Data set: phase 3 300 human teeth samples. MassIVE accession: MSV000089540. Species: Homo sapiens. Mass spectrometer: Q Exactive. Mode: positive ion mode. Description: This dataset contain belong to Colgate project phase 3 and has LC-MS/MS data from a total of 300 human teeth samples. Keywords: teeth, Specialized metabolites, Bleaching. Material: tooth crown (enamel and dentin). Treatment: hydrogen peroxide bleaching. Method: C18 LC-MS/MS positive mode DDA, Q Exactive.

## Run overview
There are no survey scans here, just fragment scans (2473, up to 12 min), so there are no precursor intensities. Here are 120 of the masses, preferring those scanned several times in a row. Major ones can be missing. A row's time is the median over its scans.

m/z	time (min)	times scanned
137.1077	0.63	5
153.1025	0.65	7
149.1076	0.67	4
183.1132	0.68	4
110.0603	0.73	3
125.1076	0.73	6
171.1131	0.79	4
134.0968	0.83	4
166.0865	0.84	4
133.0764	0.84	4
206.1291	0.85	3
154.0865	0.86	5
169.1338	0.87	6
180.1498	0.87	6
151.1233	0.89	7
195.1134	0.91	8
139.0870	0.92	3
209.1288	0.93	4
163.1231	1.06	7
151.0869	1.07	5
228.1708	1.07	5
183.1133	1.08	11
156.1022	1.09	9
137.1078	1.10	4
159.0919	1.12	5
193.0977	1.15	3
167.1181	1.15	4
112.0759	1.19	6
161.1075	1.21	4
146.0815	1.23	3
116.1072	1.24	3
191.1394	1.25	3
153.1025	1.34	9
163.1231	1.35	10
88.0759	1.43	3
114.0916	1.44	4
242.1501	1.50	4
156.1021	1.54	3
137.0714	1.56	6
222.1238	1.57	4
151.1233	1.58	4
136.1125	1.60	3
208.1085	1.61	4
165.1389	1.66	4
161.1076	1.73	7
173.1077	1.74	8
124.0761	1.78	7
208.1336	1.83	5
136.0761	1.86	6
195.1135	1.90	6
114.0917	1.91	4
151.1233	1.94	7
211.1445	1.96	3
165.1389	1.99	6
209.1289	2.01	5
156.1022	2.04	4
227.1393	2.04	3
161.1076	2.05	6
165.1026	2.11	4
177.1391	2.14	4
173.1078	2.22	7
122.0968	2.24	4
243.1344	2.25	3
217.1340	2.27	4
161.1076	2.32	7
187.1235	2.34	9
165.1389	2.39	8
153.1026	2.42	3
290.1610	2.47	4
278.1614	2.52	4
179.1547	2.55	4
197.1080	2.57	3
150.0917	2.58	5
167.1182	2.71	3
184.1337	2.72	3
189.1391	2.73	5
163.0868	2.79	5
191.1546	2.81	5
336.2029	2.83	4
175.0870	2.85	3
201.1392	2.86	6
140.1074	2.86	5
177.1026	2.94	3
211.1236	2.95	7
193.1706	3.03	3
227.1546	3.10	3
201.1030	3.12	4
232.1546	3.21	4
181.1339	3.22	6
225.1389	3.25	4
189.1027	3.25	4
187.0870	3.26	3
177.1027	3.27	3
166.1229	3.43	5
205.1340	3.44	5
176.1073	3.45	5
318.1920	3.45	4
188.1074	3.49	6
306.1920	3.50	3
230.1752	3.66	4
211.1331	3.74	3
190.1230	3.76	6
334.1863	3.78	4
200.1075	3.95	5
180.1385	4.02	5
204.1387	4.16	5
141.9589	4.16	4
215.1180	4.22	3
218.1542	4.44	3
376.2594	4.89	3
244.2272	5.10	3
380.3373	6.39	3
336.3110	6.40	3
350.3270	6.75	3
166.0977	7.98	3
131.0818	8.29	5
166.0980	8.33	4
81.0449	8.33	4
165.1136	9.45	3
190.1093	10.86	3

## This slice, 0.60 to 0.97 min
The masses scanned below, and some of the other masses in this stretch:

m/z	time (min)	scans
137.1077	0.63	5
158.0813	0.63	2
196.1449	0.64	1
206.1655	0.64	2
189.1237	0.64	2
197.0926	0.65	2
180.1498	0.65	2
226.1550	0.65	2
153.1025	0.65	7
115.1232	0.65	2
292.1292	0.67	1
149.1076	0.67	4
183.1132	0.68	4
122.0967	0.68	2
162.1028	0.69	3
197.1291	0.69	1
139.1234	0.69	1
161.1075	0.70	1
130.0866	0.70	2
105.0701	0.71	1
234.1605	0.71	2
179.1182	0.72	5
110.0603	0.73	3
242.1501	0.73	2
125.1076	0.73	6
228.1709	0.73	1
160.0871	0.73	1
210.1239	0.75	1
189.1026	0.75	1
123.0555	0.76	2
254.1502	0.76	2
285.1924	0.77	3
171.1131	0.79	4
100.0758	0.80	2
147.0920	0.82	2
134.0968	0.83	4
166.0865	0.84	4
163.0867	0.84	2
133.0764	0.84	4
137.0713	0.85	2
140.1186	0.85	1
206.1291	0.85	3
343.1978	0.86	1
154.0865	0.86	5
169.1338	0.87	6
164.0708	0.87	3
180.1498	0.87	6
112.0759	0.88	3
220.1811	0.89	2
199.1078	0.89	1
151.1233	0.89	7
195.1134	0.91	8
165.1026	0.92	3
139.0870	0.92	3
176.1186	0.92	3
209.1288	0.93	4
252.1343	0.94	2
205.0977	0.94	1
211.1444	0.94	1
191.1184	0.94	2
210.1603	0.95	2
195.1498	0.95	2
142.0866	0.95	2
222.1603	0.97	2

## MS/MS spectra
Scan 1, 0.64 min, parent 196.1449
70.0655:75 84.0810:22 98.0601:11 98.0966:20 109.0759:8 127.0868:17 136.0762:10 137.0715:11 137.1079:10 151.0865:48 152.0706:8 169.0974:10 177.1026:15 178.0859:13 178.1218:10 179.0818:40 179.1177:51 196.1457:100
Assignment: Ion formula C10H18N3O+; adduct and structure open. This ion alone may not settle the call. Estimated probability 0.92.
Peaks: 70.0655 C4H8N+; 84.0810 C5H10N+; 98.0601 C5H8NO+ loss of C5H10N2; 98.0966 C6H12N+ loss of C4H6N2O; 109.0759 C6H9N2+ loss of C4H9NO; 127.0868 C6H11N2O+ loss of C4H7N; 136.0762 C8H10NO+ loss of C2H8N2; 137.0715 C7H9N2O+ loss of C3H9N; 137.1079 C8H13N2+ loss of C2H5NO; 151.0865 C8H11N2O+ loss of C2H7N; 179.1177 C10H15N2O+ loss of NH3; 196.1457 C10H18N3O+ (precursor)

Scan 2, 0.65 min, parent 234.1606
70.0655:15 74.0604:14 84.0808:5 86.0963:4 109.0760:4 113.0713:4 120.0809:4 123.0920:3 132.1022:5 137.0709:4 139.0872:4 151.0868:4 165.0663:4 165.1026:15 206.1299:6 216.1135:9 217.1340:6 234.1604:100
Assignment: Likely formula C13H19N3O ([M+H]+, ion C13H20N3O+). This scan alone may not settle the call. Estimated probability 0.79.
Peaks: 70.0655 C4H8N+; 74.0604 C3H8NO+; 84.0808 C5H10N+; 86.0963 C5H12N+; 109.0760 C6H9N2+; 113.0713 C5H9N2O+; 120.0809 C8H10N+; 123.0920 C7H11N2+; 137.0709 C7H9N2O+ loss of C6H11N; 139.0872 C7H11N2O+ loss of C6H9N; 151.0868 C8H11N2O+ loss of C5H9N; 165.1026 C9H13N2O+ loss of C4H7N; 206.1299 C11H16N3O+ loss of C2H4; 217.1340 C13H17N2O+ loss of NH3; 234.1604 C13H20N3O+ (precursor)

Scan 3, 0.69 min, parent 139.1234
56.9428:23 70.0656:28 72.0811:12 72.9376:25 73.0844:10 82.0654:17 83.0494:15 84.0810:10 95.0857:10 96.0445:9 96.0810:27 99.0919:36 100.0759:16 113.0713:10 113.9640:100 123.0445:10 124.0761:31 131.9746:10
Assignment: Ion formula C8H15N2+; adduct and structure open. This scan alone may not settle the call. Much of the strong signal is not assigned to this ion.

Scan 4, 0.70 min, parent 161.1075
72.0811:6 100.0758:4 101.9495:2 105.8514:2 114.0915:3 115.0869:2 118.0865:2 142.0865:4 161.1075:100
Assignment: Ion formula probably C10H13N2+. This scan alone may not settle the call.

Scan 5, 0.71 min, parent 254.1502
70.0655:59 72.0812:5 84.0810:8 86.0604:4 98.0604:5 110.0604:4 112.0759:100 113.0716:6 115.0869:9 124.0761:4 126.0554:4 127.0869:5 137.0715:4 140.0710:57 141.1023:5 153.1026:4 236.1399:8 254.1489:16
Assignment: Likely formula C12H19N3O3 ([M+H]+, ion C12H20N3O3+). Estimated probability 0.92. Likely class: Carboxylic acids and derivatives.
Peaks: 70.0655 C4H8N+; 72.0812 C4H10N+; 84.0810 C5H10N+; 86.0604 C4H8NO+; 98.0604 C5H8NO+; 112.0759 C6H10NO+; 113.0716 C5H9N2O+; 115.0869 C5H11N2O+; 126.0554 C6H8NO2+; 127.0869 C6H11N2O+; 137.0715 C7H9N2O+; 140.0710 C7H10NO2+; 141.1023 C7H13N2O+; 236.1399 C12H18N3O2+ loss of H2O; 254.1489 C12H20N3O3+ (precursor)
Ranked candidates for C12H19N3O3 [M+H]+: CC(=O)N1CCCC1C(=O)N1CCCC1C(N)=O (0.49); CC=C(NC(=O)C1CCCN1C(C)=O)C(=O)NC (0.03); none of these (0.48)

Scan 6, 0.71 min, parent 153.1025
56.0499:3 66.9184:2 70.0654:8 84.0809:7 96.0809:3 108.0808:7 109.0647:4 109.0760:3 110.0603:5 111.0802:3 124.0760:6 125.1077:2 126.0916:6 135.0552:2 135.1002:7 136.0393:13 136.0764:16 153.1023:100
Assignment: Ion formula C8H13N2O+; adduct and structure open. Estimated probability 1.00.
Peaks: 56.0499 C3H6N+ loss of C5H7NO; 70.0654 C4H8N+ loss of C4H5NO; 84.0809 C5H10N+ loss of C3H3NO; 96.0809 C6H10N+ loss of C2H3NO; 108.0808 C7H10N+ loss of CH3NO; 109.0647 C7H9O+ loss of CH4N2; 109.0760 C6H9N2+ loss of C2H4O; 110.0603 C6H8NO+ loss of C2H5N; 111.0802 C7H11O+ loss of CH2N2; 124.0760 C7H10NO+ loss of CH3N; 125.1077 C7H13N2+ loss of CO; 126.0916 C7H12NO+ loss of HCN; 136.0764 C8H10NO+ loss of NH3; 153.1023 C8H13N2O+ (precursor)

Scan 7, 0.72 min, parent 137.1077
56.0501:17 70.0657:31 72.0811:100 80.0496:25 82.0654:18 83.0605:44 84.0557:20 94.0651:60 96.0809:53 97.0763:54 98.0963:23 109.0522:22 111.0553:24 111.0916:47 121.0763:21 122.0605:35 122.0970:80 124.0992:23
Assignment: Ion formula C8H13N2+; adduct and structure open. Estimated probability 0.92.
Peaks: 56.0501 C3H6N+ loss of C5H7N; 70.0657 C4H8N+ loss of C4H5N; 72.0811 C4H10N+ loss of C4H3N; 80.0496 C5H6N+ loss of C3H7N; 82.0654 C5H8N+ loss of C3H5N; 83.0605 C4H7N2+ loss of C4H6; 94.0651 C6H8N+ loss of C2H5N; 96.0809 C6H10N+ loss of C2H3N; 97.0763 C5H9N2+ loss of C3H4; 98.0963 C6H12N+ loss of C2HN; 111.0916 C6H11N2+ loss of C2H2; 121.0763 C7H9N2+ loss of CH4

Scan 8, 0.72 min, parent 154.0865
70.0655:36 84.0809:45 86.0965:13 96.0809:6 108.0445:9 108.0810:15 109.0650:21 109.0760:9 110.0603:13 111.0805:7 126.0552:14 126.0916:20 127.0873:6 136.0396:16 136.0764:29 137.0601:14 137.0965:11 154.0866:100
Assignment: Ion formula C8H12NO2+; adduct and structure open. Estimated probability 1.00.
Peaks: 70.0655 C4H8N+ loss of C4H4O2; 84.0809 C5H10N+ loss of C3H2O2; 96.0809 C6H10N+ loss of C2H2O2; 108.0445 C6H6NO+ loss of C2H6O; 108.0810 C7H10N+ loss of CH2O2; 109.0650 C7H9O+ loss of CH3NO; 110.0603 C6H8NO+ loss of C2H4O; 111.0805 C7H11O+ loss of HNCO; 126.0552 C6H8NO2+ loss of C2H4; 126.0916 C7H12NO+ loss of CO; 136.0764 C8H10NO+ loss of H2O; 137.0601 C8H9O2+ loss of NH3; 154.0866 C8H12NO2+ (precursor)

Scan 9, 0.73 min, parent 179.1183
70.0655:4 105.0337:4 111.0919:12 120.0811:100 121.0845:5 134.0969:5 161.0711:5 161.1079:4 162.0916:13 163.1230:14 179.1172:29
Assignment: Ion formula C10H15N2O+; adduct and structure open. May be an in-source fragment. Estimated probability 1.00.
Peaks: 105.0337 C7H5O+ loss of C3H10N2; 111.0919 C6H11N2+ loss of C4H4O; 120.0811 C8H10N+ loss of C2H5NO; 134.0969 C9H12N+ loss of CH3NO; 161.1079 C10H13N2+ loss of H2O; 162.0916 C10H12NO+ loss of NH3; 179.1172 C10H15N2O+ (precursor)

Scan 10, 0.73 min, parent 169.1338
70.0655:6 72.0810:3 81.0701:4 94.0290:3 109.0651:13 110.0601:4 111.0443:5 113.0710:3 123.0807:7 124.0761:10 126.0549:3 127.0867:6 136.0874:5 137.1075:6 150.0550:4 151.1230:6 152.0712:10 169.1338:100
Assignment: Ion formula C9H17N2O+; adduct and structure open. May be an in-source fragment. Estimated probability 0.99.
Peaks: 70.0655 C4H8N+ loss of C5H9NO; 72.0810 C4H10N+ loss of C5H7NO; 81.0701 C6H9+ loss of C3H8N2O; 109.0651 C7H9O+ loss of C2H8N2; 110.0601 C6H8NO+ loss of C3H9N; 113.0710 C5H9N2O+ loss of C4H8; 123.0807 C8H11O+ loss of CH6N2; 124.0761 C7H10NO+ loss of C2H7N; 127.0867 C6H11N2O+ loss of C3H6; 137.1075 C8H13N2+ loss of CH4O; 151.1230 C9H15N2+ loss of H2O; 169.1338 C9H17N2O+ (precursor)

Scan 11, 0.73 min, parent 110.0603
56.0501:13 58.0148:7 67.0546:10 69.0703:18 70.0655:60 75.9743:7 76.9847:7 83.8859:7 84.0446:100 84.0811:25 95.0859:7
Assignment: Ion formula C6H8NO+; adduct and structure open. Estimated probability 1.00.
Peaks: 56.0501 C3H6N+ loss of C3H2O; 67.0546 C5H7+ loss of HNCO; 84.0446 C4H6NO+ loss of C2H2

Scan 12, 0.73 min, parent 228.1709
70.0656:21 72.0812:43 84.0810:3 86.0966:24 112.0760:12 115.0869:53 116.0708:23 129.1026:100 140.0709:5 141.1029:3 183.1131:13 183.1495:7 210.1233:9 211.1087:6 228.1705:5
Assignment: Ion formula probably C11H22N3O2+. Estimated probability 0.87.
Peaks: 70.0656 C4H8N+; 72.0812 C4H10N+; 86.0966 C5H12N+; 112.0760 C6H10NO+; 115.0869 C5H11N2O+; 116.0708 C5H10NO2+; 129.1026 C6H13N2O+ loss of C5H9NO; 140.0709 C7H10NO2+ loss of C4H12N2; 183.1131 C9H15N2O2+ loss of C2H7N; 183.1495 C10H19N2O+ loss of CH3NO; 228.1705 C11H22N3O2+ (precursor)

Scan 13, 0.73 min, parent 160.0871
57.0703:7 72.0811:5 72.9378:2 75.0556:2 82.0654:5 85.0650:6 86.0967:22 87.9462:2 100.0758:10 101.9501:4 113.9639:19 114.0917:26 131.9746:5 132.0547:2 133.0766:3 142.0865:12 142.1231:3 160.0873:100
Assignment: Ion formula C9H10N3+; adduct and structure open. This scan alone may not settle the call.

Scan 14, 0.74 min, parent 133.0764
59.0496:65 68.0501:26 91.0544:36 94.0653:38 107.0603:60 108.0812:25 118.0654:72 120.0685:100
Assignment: Ion formula C8H9N2+; adduct and structure open. Estimated probability 0.97.
Peaks: 68.0501 C4H6N+ loss of C4H3N; 91.0544 C7H7+ loss of CH2N2; 94.0653 C6H8N+ loss of C2HN; 107.0603 C6H7N2+ loss of C2H2; 120.0685 C7H8N2+•

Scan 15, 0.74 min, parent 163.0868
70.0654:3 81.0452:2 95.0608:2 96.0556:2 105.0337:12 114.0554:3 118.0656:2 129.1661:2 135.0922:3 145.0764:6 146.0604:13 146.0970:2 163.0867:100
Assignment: Ion formula C9H11N2O+; adduct and structure open. Estimated probability 0.99.
Peaks: 70.0654 C4H8N+ loss of C5H3NO; 81.0452 C4H5N2+ loss of C5H6O; 95.0608 C5H7N2+ loss of C4H4O; 105.0337 C7H5O+ loss of C2H6N2; 118.0656 C8H8N+ loss of CH3NO; 135.0922 C8H11N2+ loss of CO; 145.0764 C9H9N2+ loss of H2O; 146.0604 C9H8NO+ loss of NH3; 163.0867 C9H11N2O+ (precursor)

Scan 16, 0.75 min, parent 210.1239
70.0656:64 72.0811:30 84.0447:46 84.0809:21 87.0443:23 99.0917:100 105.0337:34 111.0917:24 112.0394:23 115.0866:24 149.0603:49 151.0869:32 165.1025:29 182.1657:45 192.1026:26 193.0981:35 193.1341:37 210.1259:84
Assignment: Ion formula C10H16N3O2+; adduct and structure open. Estimated probability 0.97.
Peaks: 70.0656 C4H8N+; 72.0811 C4H10N+; 84.0447 C4H6NO+; 84.0809 C5H10N+; 87.0443 C4H7O2+; 99.0917 C5H11N2+; 105.0337 C7H5O+; 111.0917 C6H11N2+ loss of C4H5NO2; 112.0394 C5H6NO2+ loss of C5H10N2; 115.0866 C5H11N2O+ loss of C5H5NO; 149.0603 C9H9O2+ loss of CH7N3; 151.0869 C8H11N2O+ loss of C2H5NO; 165.1025 C9H13N2O+ loss of CH3NO; 193.0981 C10H13N2O2+ loss of NH3; 210.1259 C10H16N3O2+ (precursor)

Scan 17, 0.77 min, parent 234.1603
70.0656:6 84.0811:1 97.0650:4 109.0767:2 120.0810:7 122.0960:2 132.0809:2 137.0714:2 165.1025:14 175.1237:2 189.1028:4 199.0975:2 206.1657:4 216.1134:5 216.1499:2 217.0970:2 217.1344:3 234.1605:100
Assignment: Likely formula C13H19N3O ([M+H]+, ion C13H20N3O+). Estimated probability 0.83.
Peaks: 70.0656 C4H8N+; 84.0811 C5H10N+; 97.0650 C6H9O+; 109.0767 C6H9N2+; 120.0810 C8H10N+; 122.0960 C8H12N+; 132.0809 C9H10N+; 137.0714 C7H9N2O+ loss of C6H11N; 165.1025 C9H13N2O+ loss of C4H7N; 175.1237 C11H15N2+ loss of C2H5NO; 189.1028 C11H13N2O+ loss of C2H7N; 206.1657 C12H20N3+ loss of CO; 216.1499 C13H18N3+ loss of H2O; 217.1344 C13H17N2O+ loss of NH3; 234.1605 C13H20N3O+ (precursor)

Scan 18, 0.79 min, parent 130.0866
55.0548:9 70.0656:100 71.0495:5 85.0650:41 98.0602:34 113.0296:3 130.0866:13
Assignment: Ion formula C6H12NO2+; adduct and structure open. Estimated probability 1.00.
Peaks: 55.0548 C4H7+ loss of C2H5NO2; 70.0656 C4H8N+ loss of C2H4O2; 71.0495 C4H7O+ loss of C2H5NO; 85.0650 C5H9O+ loss of CH3NO; 98.0602 C5H8NO+ loss of CH4O; 130.0866 C6H12NO2+ (precursor)

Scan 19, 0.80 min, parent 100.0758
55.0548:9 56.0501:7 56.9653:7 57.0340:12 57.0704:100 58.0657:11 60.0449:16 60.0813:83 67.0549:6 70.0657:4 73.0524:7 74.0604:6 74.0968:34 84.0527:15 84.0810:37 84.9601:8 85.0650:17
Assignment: Ion formula C5H10NO+; adduct and structure open. Estimated probability 0.99.
Peaks: 55.0548 C4H7+ loss of CH3NO; 56.0501 C3H6N+ loss of C2H4O; 57.0340 C3H5O+ loss of C2H5N; 57.0704 C4H9+ loss of HNCO; 58.0657 C3H8N+ loss of C2H2O; 60.0449 C2H6NO+ loss of C3H4; 70.0657 C4H8N+ loss of CH2O; 74.0604 C3H8NO+ loss of C2H2
Ranked candidates: Butyl isocyanate, CCCCN=C=O as [M+H]+ (0.15); Cyclopentenone, O=C1C=CCC1 as [M+NH4]+ (0.04); none of these (0.81)

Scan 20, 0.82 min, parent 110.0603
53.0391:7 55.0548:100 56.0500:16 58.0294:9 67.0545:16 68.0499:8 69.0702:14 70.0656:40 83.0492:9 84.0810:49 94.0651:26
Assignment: Ion formula C6H8NO+; adduct and structure open. Estimated probability 1.00.
Peaks: 53.0391 C4H5+ loss of C2H3NO; 55.0548 C4H7+ loss of C2HNO; 56.0500 C3H6N+ loss of C3H2O; 58.0294 C2H4NO+ loss of C4H4; 67.0545 C5H7+ loss of HNCO; 68.0499 C4H6N+ loss of C2H2O; 83.0492 C5H7O+ loss of HCN

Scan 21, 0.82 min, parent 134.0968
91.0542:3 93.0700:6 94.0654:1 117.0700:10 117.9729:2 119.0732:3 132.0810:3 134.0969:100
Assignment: Ion formula C9H12N+; adduct and structure open. Estimated probability 1.00.
Peaks: 91.0542 C7H7+ loss of C2H5N; 93.0700 C7H9+ loss of C2H3N; 94.0654 C6H8N+ loss of C3H4; 117.0700 C9H9+ loss of NH3; 119.0732 C8H9N+•; 134.0969 C9H12N+ (precursor)

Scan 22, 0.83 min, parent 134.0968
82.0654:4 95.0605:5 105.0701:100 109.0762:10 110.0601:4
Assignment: Ion formula C9H12N+; adduct and structure open. Estimated probability 0.96.
Peaks: 82.0654 C5H8N+ loss of C4H4; 105.0701 C8H9+ loss of CH3N

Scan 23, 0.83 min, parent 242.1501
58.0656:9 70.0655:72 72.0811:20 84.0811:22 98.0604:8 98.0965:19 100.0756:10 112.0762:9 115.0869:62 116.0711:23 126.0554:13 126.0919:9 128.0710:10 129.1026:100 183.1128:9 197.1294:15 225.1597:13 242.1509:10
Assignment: Ion formula C11H20N3O3+; adduct and structure open. Estimated probability 0.91. Likely class: Carboxylic acids and derivatives.
Peaks: 58.0656 C3H8N+; 70.0655 C4H8N+; 72.0811 C4H10N+; 84.0811 C5H10N+; 98.0604 C5H8NO+; 98.0965 C6H12N+; 100.0756 C5H10NO+; 112.0762 C6H10NO+; 115.0869 C5H11N2O+; 116.0711 C5H10NO2+; 126.0554 C6H8NO2+; 126.0919 C7H12NO+; 128.0710 C6H10NO2+; 129.1026 C6H13N2O+; 183.1128 C9H15N2O2+ loss of C2H5NO; 197.1294 C10H17N2O2+ loss of CH3NO; 242.1509 C11H20N3O3+ (precursor)

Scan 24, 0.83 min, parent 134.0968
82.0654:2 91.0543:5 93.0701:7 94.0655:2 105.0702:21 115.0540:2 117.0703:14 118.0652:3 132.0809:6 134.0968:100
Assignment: Ion formula C9H12N+; adduct and structure open. Estimated probability 1.00.
Peaks: 82.0654 C5H8N+ loss of C4H4; 91.0543 C7H7+ loss of C2H5N; 93.0701 C7H9+ loss of C2H3N; 94.0655 C6H8N+ loss of C3H4; 105.0702 C8H9+ loss of CH3N; 117.0703 C9H9+ loss of NH3; 118.0652 C8H8N+ loss of CH4; 134.0968 C9H12N+ (precursor)

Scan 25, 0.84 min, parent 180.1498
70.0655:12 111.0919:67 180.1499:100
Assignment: Ion formula C10H18N3+; adduct and structure open. Estimated probability 0.99.
Peaks: 70.0655 C4H8N+; 111.0919 C6H11N2+ loss of C4H7N; 180.1499 C10H18N3+ (precursor)

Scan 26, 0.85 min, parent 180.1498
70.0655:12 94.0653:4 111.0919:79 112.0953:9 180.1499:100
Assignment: Ion formula C10H18N3+; adduct and structure open. Estimated probability 0.99.
Peaks: 70.0655 C4H8N+; 94.0653 C6H8N+ loss of C4H10N2; 111.0919 C6H11N2+ loss of C4H7N; 180.1499 C10H18N3+ (precursor)

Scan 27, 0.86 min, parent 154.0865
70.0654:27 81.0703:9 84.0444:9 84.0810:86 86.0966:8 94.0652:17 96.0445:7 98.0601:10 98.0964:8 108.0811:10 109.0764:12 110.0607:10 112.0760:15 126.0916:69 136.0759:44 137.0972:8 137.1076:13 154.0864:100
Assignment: Ion formula C8H12NO2+; adduct and structure open. Estimated probability 0.98.
Peaks: 70.0654 C4H8N+ loss of C4H4O2; 81.0703 C6H9+ loss of C2H3NO2; 84.0444 C4H6NO+ loss of C4H6O; 84.0810 C5H10N+ loss of C3H2O2; 94.0652 C6H8N+ loss of C2H4O2; 96.0445 C5H6NO+ loss of C3H6O; 98.0601 C5H8NO+ loss of C3H4O; 98.0964 C6H12N+ loss of C2O2; 108.0811 C7H10N+ loss of CH2O2; 110.0607 C6H8NO+ loss of C2H4O; 112.0760 C6H10NO+ loss of C2H2O; 126.0916 C7H12NO+ loss of CO; 136.0759 C8H10NO+ loss of H2O; 154.0864 C8H12NO2+ (precursor)

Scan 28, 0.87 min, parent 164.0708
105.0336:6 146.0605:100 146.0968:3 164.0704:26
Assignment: Likely formula C9H9NO2 ([M+H]+, ion C9H10NO2+). Estimated probability 0.95.
Peaks: 105.0336 C7H5O+ loss of C2H5NO; 146.0605 C9H8NO+ loss of H2O; 164.0704 C9H10NO2+ (precursor)
Ranked candidates for C9H9NO2 [M+H]+: 3-hydroxy-3-methyloxindole, CC1(O)C(=O)Nc2ccccc21 (0.09); 1H-azonine-2-carboxylic acid, O=C(O)c1ccccccc[nH]1 (0.04); none of these (0.87)

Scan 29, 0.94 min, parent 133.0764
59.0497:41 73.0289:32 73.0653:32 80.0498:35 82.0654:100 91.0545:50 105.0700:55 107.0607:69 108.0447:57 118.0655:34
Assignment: Ion formula probably C8H9N2+.

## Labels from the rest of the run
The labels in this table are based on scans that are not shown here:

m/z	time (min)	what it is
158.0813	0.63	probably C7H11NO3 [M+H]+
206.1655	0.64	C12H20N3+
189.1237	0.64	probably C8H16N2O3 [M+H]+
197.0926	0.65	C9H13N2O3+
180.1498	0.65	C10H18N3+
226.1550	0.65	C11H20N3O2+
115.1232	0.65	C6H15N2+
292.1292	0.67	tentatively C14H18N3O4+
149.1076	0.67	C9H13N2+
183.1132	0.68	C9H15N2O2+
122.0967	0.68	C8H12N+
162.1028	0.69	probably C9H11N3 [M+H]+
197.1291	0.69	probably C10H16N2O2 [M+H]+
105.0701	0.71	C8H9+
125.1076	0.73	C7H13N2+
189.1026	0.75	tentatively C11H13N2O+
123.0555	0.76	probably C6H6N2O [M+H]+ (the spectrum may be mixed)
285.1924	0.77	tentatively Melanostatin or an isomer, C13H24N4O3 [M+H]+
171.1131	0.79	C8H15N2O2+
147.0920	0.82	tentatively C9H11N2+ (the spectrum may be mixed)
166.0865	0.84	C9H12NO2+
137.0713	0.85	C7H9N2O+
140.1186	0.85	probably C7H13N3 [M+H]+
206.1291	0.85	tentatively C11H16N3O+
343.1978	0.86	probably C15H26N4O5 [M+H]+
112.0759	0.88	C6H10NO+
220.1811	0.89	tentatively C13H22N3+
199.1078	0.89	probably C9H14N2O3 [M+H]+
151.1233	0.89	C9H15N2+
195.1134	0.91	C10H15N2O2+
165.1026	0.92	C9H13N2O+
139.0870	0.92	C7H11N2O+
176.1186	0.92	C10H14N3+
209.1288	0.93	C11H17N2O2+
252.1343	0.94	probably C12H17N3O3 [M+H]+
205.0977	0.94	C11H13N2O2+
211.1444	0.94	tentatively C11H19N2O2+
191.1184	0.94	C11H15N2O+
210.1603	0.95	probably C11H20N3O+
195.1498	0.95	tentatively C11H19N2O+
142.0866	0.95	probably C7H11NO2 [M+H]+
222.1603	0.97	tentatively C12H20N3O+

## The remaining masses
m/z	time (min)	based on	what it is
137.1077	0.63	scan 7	C8H13N2+
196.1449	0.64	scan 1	probably C10H18N3O+
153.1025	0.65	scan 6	C8H13N2O+
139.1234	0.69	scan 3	probably C8H15N2+ (the spectrum may be mixed)
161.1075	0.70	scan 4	tentatively C10H13N2+
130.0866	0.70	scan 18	C6H12NO2+
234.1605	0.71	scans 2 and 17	probably C13H19N3O [M+H]+
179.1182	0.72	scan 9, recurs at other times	C10H15N2O+ (perhaps background, or a peak's tail)
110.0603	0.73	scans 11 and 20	C6H8NO+
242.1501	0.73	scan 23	C11H20N3O3+
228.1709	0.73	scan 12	tentatively C11H22N3O2+
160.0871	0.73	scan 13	probably C9H10N3+
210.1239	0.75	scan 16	C10H16N3O2+
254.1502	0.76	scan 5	probably C12H19N3O3 [M+H]+
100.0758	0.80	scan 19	C5H10NO+
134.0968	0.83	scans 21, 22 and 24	C9H12N+
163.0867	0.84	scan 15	C9H11N2O+
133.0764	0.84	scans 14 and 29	C8H9N2+
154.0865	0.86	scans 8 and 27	C8H12NO2+
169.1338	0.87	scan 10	C9H17N2O+
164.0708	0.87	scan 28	probably C9H9NO2 [M+H]+
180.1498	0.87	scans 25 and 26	C10H18N3+